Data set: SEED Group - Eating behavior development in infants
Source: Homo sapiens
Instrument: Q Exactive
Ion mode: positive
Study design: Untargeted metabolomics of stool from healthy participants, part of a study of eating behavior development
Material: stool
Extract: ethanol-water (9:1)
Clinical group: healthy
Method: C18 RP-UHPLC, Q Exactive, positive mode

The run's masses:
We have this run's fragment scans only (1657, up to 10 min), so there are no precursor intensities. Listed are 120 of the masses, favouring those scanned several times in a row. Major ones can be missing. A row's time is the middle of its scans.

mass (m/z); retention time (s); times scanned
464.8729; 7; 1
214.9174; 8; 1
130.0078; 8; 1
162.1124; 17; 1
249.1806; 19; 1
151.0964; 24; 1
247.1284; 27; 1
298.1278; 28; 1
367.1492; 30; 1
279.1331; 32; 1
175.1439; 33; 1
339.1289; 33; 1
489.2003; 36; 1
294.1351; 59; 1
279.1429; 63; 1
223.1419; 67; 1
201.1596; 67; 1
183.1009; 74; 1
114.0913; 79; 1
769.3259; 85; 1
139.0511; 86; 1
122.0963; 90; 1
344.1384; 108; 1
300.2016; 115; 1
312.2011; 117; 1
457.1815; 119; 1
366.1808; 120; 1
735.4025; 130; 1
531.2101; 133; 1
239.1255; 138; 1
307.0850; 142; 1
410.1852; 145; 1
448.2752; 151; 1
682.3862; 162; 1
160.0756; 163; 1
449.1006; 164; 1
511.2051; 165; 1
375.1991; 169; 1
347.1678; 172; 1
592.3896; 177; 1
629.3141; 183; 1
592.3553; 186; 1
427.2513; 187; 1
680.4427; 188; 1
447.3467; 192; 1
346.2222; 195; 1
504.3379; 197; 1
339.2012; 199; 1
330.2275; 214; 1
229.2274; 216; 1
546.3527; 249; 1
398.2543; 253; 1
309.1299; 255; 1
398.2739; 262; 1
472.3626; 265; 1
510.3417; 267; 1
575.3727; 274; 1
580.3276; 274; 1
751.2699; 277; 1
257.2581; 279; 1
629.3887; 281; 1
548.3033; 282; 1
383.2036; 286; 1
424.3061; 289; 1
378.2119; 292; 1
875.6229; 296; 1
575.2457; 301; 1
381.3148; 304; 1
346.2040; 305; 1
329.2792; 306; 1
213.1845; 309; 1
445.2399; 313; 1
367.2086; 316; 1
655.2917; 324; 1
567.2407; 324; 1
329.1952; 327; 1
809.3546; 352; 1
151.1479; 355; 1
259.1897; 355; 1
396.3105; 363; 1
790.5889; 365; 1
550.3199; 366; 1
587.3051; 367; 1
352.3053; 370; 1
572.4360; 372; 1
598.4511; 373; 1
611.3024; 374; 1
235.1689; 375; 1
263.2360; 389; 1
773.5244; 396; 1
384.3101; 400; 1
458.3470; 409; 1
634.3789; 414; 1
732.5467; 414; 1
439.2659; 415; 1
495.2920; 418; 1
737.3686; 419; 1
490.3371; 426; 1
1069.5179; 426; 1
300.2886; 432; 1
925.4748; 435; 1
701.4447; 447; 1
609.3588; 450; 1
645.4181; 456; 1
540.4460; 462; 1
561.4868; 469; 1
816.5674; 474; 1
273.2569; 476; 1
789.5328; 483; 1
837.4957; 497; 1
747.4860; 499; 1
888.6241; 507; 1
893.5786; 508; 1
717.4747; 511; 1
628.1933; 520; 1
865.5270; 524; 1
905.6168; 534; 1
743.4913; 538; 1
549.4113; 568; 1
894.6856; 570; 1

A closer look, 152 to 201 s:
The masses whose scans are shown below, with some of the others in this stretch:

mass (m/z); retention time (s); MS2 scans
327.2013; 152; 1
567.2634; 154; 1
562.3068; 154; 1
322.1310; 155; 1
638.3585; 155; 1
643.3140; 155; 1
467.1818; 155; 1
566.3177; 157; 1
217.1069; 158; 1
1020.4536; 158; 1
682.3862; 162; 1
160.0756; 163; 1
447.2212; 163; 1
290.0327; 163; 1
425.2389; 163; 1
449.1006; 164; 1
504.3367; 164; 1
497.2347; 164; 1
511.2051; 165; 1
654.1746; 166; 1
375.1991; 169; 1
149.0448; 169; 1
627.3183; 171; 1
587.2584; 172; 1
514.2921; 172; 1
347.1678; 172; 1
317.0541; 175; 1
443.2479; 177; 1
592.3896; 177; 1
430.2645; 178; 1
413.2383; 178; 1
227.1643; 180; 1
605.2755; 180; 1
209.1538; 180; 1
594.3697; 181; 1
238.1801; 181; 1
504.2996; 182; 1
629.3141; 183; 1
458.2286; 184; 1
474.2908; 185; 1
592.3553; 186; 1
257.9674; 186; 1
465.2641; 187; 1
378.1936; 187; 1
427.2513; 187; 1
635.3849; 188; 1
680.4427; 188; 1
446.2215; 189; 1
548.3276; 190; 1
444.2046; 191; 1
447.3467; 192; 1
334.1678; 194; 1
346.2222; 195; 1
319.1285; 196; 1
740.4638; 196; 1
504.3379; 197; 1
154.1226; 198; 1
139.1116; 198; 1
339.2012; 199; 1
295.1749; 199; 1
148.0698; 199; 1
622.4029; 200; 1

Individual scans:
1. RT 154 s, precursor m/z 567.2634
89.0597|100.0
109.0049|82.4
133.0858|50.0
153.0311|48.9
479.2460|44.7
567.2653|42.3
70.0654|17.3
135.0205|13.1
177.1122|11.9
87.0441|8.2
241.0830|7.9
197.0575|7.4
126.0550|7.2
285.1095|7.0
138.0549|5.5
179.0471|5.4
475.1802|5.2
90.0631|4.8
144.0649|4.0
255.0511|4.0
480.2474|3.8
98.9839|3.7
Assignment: Fragments with one fitting formula: 138.0549 C7H8NO2+, 126.0550 C6H8NO2+, 89.0597 C4H9O2+, 87.0441 C4H7O2+, 70.0654 C4H8N+. Possible markers: 89.0597 (polyethylene glycol unit), 70.0654 (proline immonium).

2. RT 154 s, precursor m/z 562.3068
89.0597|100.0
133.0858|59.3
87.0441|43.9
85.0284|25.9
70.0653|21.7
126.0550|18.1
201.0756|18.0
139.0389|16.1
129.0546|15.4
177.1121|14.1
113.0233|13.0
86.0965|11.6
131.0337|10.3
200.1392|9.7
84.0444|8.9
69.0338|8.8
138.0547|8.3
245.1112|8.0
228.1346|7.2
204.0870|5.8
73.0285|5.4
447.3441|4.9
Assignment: Fragments with one fitting formula: 139.0389 C7H7O3+, 129.0546 C6H9O3+, 126.0550 C6H8NO2+, 113.0233 C5H5O3+, 89.0597 C4H9O2+, 87.0441 C4H7O2+, 86.0965 C5H12N+, 85.0284 C4H5O2+, 84.0444 C4H6NO+, 73.0285 C3H5O2+, 70.0653 C4H8N+, 69.0338 C4H5O+. Possible markers: 89.0597 (polyethylene glycol unit), 70.0653 (proline immonium).

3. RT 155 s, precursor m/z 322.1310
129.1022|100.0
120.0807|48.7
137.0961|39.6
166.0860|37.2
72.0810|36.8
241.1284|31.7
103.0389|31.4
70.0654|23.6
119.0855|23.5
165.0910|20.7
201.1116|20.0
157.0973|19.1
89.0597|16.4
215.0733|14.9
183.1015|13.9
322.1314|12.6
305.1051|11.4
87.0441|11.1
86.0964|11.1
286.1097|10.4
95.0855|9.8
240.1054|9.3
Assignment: Best ion formula, uncertain: C13H24NO6S+.
Peaks: 70.0654 = C4H8N+; 72.0810 = C4H10N+; 86.0964 = C5H12N+; 87.0441 = C4H7O2+; 89.0597 = C4H9O2+; 95.0855 = C7H11+; 103.0389 = C4H7O3+; 119.0855 = C9H11+; 120.0807 = C8H10N+; 137.0961 = C9H13O+; 165.0910 = C10H13O2+; 166.0860 = C9H12NO2+; 183.1015 = C10H15O3+; 201.1116 = C10H17O4+; 215.0733 = C10H15O3S+; 240.1054 = C12H18NO2S+; 286.1097 = C13H20NO4S+ (2 H2O lost); 305.1051 = C13H21O6S+ (NH3 lost); 322.1314 = C13H24NO6S+ precursor

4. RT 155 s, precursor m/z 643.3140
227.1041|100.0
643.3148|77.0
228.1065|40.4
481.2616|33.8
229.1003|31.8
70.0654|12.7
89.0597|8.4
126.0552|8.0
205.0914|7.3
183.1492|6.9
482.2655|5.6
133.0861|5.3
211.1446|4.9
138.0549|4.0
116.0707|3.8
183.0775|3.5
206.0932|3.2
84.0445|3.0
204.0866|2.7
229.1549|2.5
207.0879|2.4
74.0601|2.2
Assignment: Precursor loses C6H10O5 to 481.2616. Fragments with one fitting formula: 126.0552 C6H8NO2+, 89.0597 C4H9O2+, 70.0654 C4H8N+.

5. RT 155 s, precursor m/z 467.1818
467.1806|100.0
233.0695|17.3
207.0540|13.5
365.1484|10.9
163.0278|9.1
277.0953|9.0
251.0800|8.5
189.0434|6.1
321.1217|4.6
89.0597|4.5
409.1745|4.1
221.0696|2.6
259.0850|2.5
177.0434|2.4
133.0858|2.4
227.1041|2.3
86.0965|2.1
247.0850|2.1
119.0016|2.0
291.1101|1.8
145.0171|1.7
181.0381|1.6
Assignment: Fragments with one fitting formula: 89.0597 C4H9O2+, 86.0965 C5H12N+. Possible markers: 89.0597 (polyethylene glycol unit).

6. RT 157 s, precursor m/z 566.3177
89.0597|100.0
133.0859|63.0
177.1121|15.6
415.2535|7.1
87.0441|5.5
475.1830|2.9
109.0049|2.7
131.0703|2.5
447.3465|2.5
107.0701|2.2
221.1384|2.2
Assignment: Fragments with one fitting formula: 89.0597 C4H9O2+, 87.0441 C4H7O2+. Possible markers: 89.0597 (polyethylene glycol unit).

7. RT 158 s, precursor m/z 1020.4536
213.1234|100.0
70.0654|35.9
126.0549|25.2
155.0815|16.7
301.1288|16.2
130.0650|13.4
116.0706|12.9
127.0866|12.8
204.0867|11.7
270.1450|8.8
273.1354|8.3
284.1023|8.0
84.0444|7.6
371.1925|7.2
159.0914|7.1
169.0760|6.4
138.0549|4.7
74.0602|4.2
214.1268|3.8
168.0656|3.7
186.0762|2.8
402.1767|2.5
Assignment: Best ion formula, uncertain: C45H66N9O18+.
Peaks: 70.0654 = C4H8N+; 74.0602 = C3H8NO+; 84.0444 = C4H6NO+; 116.0706 = C5H10NO2+; 126.0549 = C6H8NO2+; 127.0866 = C6H11N2O+; 130.0650 = C9H8N+; 138.0549 = C7H8NO2+; 155.0815 = C7H11N2O2+; 159.0914 = C10H11N2+; 169.0760 = C11H9N2+; 204.0867 = C8H14NO5+; 213.1234 = C10H17N2O3+; 273.1354 = C14H17N4O2+; 284.1023 = C15H14N3O3+

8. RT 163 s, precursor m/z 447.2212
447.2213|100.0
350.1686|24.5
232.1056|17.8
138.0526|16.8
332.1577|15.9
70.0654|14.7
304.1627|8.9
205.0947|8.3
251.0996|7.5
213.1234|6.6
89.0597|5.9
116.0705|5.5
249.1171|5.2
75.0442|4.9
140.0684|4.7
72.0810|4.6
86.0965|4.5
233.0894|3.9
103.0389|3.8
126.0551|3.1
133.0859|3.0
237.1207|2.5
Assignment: Best ion formula, uncertain: C20H32N4NaO6+.
Peaks: 70.0654 = C4H8N+; 72.0810 = C4H10N+; 75.0442 = C3H7O2+; 86.0965 = C5H12N+; 89.0597 = C4H9O2+; 103.0389 = C4H7O3+; 116.0705 = C5H10NO2+; 126.0551 = C6H8NO2+; 138.0526 = C5H9NNaO2+; 140.0684 = C5H11NNaO2+; 205.0947 = C9H14N2NaO2+; 213.1234 = C10H17N2O3+; 232.1056 = C10H15N3NaO2+; 233.0894 = C10H14N2NaO3+; 237.1207 = C10H18N2NaO3+; 249.1171 = C6H18N4NaO5+; 304.1627 = C14H23N3NaO3+; 332.1577 = C15H23N3NaO4+; 350.1686 = C15H25N3NaO5+ (C5H7NO lost); 447.2213 = C20H32N4NaO6+ precursor

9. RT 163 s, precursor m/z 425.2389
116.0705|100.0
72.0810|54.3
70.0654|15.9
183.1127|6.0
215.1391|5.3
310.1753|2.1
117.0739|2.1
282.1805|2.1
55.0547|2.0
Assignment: Ion C20H33N4O6+, likely [M+H]+ of C20H32N4O6; structure open.
Peaks: 70.0654 = C4H8N+; 72.0810 = C4H10N+; 116.0705 = C5H10NO2+; 183.1127 = C9H15N2O2+; 215.1391 = C10H19N2O3+

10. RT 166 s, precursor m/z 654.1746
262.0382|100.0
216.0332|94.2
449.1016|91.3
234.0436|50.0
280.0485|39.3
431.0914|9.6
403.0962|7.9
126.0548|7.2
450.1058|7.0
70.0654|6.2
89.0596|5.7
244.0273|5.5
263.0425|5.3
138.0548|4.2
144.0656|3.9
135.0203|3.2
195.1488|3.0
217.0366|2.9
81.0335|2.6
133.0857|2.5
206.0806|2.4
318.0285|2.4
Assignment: Fragments with one fitting formula: 89.0596 C4H9O2+, 70.0654 C4H8N+.

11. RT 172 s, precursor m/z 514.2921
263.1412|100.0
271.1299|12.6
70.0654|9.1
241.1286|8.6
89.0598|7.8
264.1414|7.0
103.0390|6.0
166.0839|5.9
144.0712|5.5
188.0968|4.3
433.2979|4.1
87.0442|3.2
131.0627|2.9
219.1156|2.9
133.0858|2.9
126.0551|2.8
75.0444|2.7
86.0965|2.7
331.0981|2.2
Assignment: Fragments with one fitting formula: 103.0390 C4H7O3+, 89.0598 C4H9O2+, 70.0654 C4H8N+.

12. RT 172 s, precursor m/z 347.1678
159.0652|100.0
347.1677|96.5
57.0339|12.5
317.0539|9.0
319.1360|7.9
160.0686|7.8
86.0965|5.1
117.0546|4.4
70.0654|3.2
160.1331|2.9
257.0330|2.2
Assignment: Ion C14H28NaO8+, likely [M+Na]+ of C14H28O8; structure open. Another ion of the same compound would help confirm this.
Peaks: 57.0339 = C3H5O+; 117.0546 = C5H9O3+; 159.0652 = C7H11O4+; 319.1360 = C12H24NaO8+ (C2H4 lost); 347.1677 = C14H28NaO8+ precursor

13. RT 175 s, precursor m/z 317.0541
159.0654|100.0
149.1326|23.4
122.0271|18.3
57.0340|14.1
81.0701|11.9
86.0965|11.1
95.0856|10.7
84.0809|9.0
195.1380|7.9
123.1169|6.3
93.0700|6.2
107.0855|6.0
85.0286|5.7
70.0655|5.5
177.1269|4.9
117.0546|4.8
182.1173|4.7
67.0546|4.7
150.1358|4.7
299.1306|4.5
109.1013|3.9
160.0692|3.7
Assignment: Formula candidates: C10H13N4O6S+, score 0.33. Fragments with one fitting formula: 107.0855 C8H11+, 95.0856 C7H11+, 93.0700 C7H9+, 86.0965 C5H12N+, 85.0286 C4H5O2+, 84.0809 C5H10N+, 81.0701 C6H9+, 70.0655 C4H8N+, 57.0340 C3H5O+.

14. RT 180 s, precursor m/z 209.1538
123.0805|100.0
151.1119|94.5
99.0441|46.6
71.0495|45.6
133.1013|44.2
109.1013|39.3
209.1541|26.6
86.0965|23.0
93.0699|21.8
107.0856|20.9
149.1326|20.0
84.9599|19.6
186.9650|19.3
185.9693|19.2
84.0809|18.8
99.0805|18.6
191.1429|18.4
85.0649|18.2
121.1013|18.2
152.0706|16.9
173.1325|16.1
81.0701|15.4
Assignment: Precursor loses H2O to 191.1429, 2 H2O to 173.1325, C2H4O2 to 149.1326. Fragments with one fitting formula: 151.1119 C10H15O+, 149.1326 C11H17+, 123.0805 C8H11O+, 121.1013 C9H13+, 109.1013 C8H13+, 107.0856 C8H11+, 99.0805 C6H11O+, 99.0441 C5H7O2+, 93.0699 C7H9+, 86.0965 C5H12N+, 85.0649 C5H9O+, 81.0701 C6H9+, 71.0495 C4H7O+. Possible markers: 86.0965 (leucine or isoleucine immonium).

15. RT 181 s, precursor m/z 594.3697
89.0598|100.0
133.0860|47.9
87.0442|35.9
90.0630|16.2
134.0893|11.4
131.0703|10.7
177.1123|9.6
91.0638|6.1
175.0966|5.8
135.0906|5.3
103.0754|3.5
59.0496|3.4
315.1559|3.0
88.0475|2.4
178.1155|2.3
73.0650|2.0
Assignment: Ion C25H56NO14+, likely [M+NH4]+ of C25H52O14; structure open.
Peaks: 87.0442 = C4H7O2+; 89.0598 = C4H9O2+; 131.0703 = C6H11O3+; 175.0966 = C8H15O4+; 177.1123 = C8H17O4+

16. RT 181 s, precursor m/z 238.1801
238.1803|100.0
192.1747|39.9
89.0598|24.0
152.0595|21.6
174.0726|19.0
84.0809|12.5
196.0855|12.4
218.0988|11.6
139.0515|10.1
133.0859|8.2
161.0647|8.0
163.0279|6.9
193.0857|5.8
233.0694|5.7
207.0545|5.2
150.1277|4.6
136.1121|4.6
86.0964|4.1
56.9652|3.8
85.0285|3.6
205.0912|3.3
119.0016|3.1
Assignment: Best ion formula, uncertain: C14H24NO2+.

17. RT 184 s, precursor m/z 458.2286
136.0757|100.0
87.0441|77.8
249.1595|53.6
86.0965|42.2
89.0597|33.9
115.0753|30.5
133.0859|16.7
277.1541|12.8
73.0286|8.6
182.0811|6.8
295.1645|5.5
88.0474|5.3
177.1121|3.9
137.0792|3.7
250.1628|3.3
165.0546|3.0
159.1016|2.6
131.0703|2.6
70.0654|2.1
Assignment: Ion C24H32N3O6+, likely [M+H]+ of C24H31N3O6; structure open. Class: Polypeptides.
Chance of each structure for C24H31N3O6 [M+H]+: Tyr-Leu-Tyr, CC(C)CC(NC(=O)C(N)Cc1ccc(O)cc1)C(=O)NC(Cc1ccc(O)cc1)C(=O)O, p=24%; other, p=76%
Peaks: 73.0286 = C3H5O2+; 86.0965 = C5H12N+; 87.0441 = C4H7O2+; 115.0753 = C6H11O2+; 136.0757 = C8H10NO+; 182.0811 = C9H12NO3+; 249.1595 = C14H21N2O2+; 277.1541 = C15H21N2O3+; 295.1645 = C15H23N2O4+

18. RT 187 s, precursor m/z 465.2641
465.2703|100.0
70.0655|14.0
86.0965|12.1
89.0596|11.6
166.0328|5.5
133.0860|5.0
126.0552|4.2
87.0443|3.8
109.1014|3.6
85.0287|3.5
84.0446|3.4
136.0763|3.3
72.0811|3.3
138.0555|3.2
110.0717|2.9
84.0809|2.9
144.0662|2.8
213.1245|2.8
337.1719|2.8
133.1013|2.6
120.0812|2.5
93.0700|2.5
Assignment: Fragments with one fitting formula: 144.0662 C6H10NO3+, 138.0555 C7H8NO2+, 136.0763 C8H10NO+, 126.0552 C6H8NO2+, 120.0812 C8H10N+, 109.1014 C8H13+, 93.0700 C7H9+, 89.0596 C4H9O2+, 87.0443 C4H7O2+, 86.0965 C5H12N+, 85.0287 C4H5O2+, 84.0809 C5H10N+, 84.0446 C4H6NO+, 72.0811 C4H10N+, 70.0655 C4H8N+. Possible markers: 136.0763 (tyrosine immonium), 120.0812 (phenylalanine immonium), 89.0596 (polyethylene glycol unit).

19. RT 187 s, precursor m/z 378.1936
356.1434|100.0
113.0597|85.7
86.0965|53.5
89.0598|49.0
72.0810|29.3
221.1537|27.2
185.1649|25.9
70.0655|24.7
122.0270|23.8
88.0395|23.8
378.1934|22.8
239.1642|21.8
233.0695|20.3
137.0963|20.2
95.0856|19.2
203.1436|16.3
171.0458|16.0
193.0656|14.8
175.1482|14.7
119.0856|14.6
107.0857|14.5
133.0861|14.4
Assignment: Ion C17H32NO6S+, likely [M+H]+ of C17H31NO6S; structure open. This scan alone may not settle the call.
Peaks: 70.0655 = C4H8N+; 72.0810 = C4H10N+; 86.0965 = C5H12N+; 88.0395 = C3H6NO2+; 89.0598 = C4H9O2+; 95.0856 = C7H11+; 107.0857 = C8H11+; 113.0597 = C6H9O2+; 119.0856 = C9H11+; 122.0270 = C3H8NO2S+; 137.0963 = C9H13O+; 175.1482 = C13H19+; 193.0656 = C14H9O+; 203.1436 = C14H19O+; 221.1537 = C14H21O2+; 239.1642 = C14H23O3+; 378.1934 = C17H32NO6S+ precursor

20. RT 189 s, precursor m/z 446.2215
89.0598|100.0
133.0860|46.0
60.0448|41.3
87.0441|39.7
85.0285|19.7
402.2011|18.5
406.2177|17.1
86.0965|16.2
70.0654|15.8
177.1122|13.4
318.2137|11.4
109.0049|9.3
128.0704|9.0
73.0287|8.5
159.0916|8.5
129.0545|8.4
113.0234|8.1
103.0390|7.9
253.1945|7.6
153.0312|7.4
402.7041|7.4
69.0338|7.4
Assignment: Fragments with one fitting formula: 159.0916 C10H11N2+, 113.0234 C5H5O3+, 103.0390 C4H7O3+, 89.0598 C4H9O2+, 87.0441 C4H7O2+, 86.0965 C5H12N+, 85.0285 C4H5O2+, 73.0287 C3H5O2+, 70.0654 C4H8N+, 69.0338 C4H5O+, 60.0448 C2H6NO+. Possible markers: 89.0598 (polyethylene glycol unit), 86.0965 (leucine or isoleucine immonium), 70.0654 (proline immonium).

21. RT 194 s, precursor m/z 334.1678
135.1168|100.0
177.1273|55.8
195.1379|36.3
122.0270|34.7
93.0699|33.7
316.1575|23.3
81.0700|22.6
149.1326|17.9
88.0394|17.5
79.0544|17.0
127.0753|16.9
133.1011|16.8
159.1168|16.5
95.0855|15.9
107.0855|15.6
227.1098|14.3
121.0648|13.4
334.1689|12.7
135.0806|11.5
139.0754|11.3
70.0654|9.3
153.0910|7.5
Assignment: Best ion formula, uncertain: C15H28NO5S+.
Peaks: 70.0654 = C4H8N+; 79.0544 = C6H7+; 81.0700 = C6H9+; 88.0394 = C3H6NO2+; 93.0699 = C7H9+; 95.0855 = C7H11+; 107.0855 = C8H11+; 121.0648 = C8H9O+; 122.0270 = C3H8NO2S+; 127.0753 = C7H11O2+; 135.0806 = C9H11O+; 135.1168 = C10H15+; 139.0754 = C8H11O2+; 149.1326 = C11H17+; 153.0910 = C9H13O2+; 159.1168 = C12H15+; 177.1273 = C12H17O+; 195.1379 = C12H19O2+; 227.1098 = C12H19O2S+; 316.1575 = C15H26NO4S+ (H2O lost); 334.1689 = C15H28NO5S+ precursor

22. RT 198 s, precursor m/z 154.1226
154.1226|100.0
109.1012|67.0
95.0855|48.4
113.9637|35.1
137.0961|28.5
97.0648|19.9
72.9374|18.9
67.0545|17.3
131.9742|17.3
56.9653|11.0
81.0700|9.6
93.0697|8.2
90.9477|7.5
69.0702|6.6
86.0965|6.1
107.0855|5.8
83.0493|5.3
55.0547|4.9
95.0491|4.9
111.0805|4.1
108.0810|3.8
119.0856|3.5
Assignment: Best ion formula, uncertain: C9H16NO+. Possibly formed in the source.
Peaks: 55.0547 = C4H7+ (C5H9NO lost); 67.0545 = C5H7+ (C4H9NO lost); 69.0702 = C5H9+ (C4H7NO lost); 81.0700 = C6H9+ (C3H7NO lost); 83.0493 = C5H7O+ (C4H9N lost); 86.0965 = C5H12N+ (C4H4O lost); 93.0697 = C7H9+ (C2H7NO lost); 95.0491 = C6H7O+ (C3H9N lost); 95.0855 = C7H11+ (C2H5NO lost); 97.0648 = C6H9O+ (C3H7N lost); 107.0855 = C8H11+ (CH5NO lost); 108.0810 = C7H10N+ (C2H6O lost); 109.1012 = C8H13+ (CH3NO lost); 111.0805 = C7H11O+ (C2H5N lost); 119.0856 = C9H11+ (H2O + NH3 lost); 137.0961 = C9H13O+ (NH3 lost); 154.1226 = C9H16NO+ precursor

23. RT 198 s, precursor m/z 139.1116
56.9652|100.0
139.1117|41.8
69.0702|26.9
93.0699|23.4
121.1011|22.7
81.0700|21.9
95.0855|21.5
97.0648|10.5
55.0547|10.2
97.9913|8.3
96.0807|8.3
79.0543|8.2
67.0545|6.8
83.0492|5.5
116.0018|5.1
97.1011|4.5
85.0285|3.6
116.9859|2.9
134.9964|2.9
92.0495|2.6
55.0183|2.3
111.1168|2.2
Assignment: Ion formula C9H15O+; adduct and structure open.
Peaks: 55.0547 = C4H7+ (C5H8O lost); 67.0545 = C5H7+ (C4H8O lost); 69.0702 = C5H9+ (C4H6O lost); 79.0543 = C6H7+ (C3H8O lost); 81.0700 = C6H9+ (C3H6O lost); 83.0492 = C5H7O+ (C4H8 lost); 93.0699 = C7H9+ (C2H6O lost); 95.0855 = C7H11+ (C2H4O lost); 97.0648 = C6H9O+ (C3H6 lost); 97.1011 = C7H13+ (C2H2O lost); 121.1011 = C9H13+ (H2O lost); 139.1117 = C9H15O+ precursor

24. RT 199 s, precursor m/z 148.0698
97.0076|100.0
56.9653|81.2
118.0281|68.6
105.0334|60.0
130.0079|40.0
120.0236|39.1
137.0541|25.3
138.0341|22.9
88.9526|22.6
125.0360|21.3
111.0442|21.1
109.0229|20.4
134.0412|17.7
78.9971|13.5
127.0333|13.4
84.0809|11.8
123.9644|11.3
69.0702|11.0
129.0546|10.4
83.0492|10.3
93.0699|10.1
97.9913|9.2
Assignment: Unknown.

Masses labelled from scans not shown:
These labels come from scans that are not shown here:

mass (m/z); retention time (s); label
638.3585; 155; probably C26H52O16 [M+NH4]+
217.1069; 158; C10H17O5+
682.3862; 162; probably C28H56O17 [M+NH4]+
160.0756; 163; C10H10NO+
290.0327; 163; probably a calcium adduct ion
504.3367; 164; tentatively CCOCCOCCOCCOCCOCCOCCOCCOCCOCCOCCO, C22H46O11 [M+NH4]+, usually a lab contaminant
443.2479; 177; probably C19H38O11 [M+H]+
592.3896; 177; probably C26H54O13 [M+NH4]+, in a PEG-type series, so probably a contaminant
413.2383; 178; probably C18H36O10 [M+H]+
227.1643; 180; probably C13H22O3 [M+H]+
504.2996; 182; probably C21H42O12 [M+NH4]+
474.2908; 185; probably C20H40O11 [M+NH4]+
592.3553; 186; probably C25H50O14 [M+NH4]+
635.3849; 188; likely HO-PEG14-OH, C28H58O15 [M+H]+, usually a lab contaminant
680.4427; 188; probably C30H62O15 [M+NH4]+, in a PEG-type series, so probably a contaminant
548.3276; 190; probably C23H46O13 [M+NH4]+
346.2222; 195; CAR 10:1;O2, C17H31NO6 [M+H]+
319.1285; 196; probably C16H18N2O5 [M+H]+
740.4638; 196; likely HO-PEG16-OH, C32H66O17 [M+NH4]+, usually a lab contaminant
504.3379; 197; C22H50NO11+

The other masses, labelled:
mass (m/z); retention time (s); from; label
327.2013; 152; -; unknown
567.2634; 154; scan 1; unknown
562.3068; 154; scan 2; unknown
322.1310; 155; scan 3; tentatively C13H24NO6S+
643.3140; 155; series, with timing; probably [M+Na]+ of the molecule that gives 638.3585 (C26H52O16)
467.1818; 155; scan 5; unknown
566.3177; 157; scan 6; unknown
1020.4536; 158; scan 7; tentatively C45H66N9O18+
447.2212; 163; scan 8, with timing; probably [M+Na]+ of the molecule that gives 425.2389 (C20H32N4O6)
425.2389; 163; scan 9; probably C20H32N4O6 [M+H]+
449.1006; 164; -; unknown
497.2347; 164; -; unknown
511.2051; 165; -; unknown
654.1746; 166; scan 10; unknown
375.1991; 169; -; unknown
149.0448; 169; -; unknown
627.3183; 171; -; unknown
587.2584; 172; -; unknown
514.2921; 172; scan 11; unknown
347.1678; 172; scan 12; probably C14H28O8 [M+Na]+
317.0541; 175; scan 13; unknown
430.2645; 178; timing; probably [M+NH4]+ of the molecule that gives 413.2383 (C18H36O10)
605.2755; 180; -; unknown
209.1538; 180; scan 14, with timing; probably [M+H-H2O]+ of the molecule that gives 227.1643 (C13H22O3)
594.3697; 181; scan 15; probably C25H52O14 [M+NH4]+
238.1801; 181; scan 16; tentatively C14H24NO2+
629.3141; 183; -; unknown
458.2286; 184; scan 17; probably C24H31N3O6 [M+H]+
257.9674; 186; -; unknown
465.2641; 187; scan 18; unknown
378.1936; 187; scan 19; probably C17H31NO6S [M+H]+
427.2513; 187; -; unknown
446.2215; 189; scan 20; unknown
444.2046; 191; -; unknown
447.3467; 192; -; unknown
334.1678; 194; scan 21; tentatively C15H28NO5S+
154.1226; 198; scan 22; tentatively C9H16NO+
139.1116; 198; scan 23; C9H15O+
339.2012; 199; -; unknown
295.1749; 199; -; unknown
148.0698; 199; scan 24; unknown
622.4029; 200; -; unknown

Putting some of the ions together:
- At 155 s, 2 masses probably come from one molecule, C26H52O16: 638.3585 [M+NH4]+ and 643.3140 [M+Na]+.
- At 163 s, 2 masses probably come from one molecule, C20H32N4O6: 425.2389 [M+H]+ and 447.2212 [M+Na]+.
- At 178 s, 2 masses probably come from one molecule, C18H36O10: 413.2383 [M+H]+ and 430.2645 [M+NH4]+.
- At 180 s, 2 masses probably come from one molecule, C13H22O3: 227.1643 [M+H]+ and 209.1538 [M+H-H2O]+.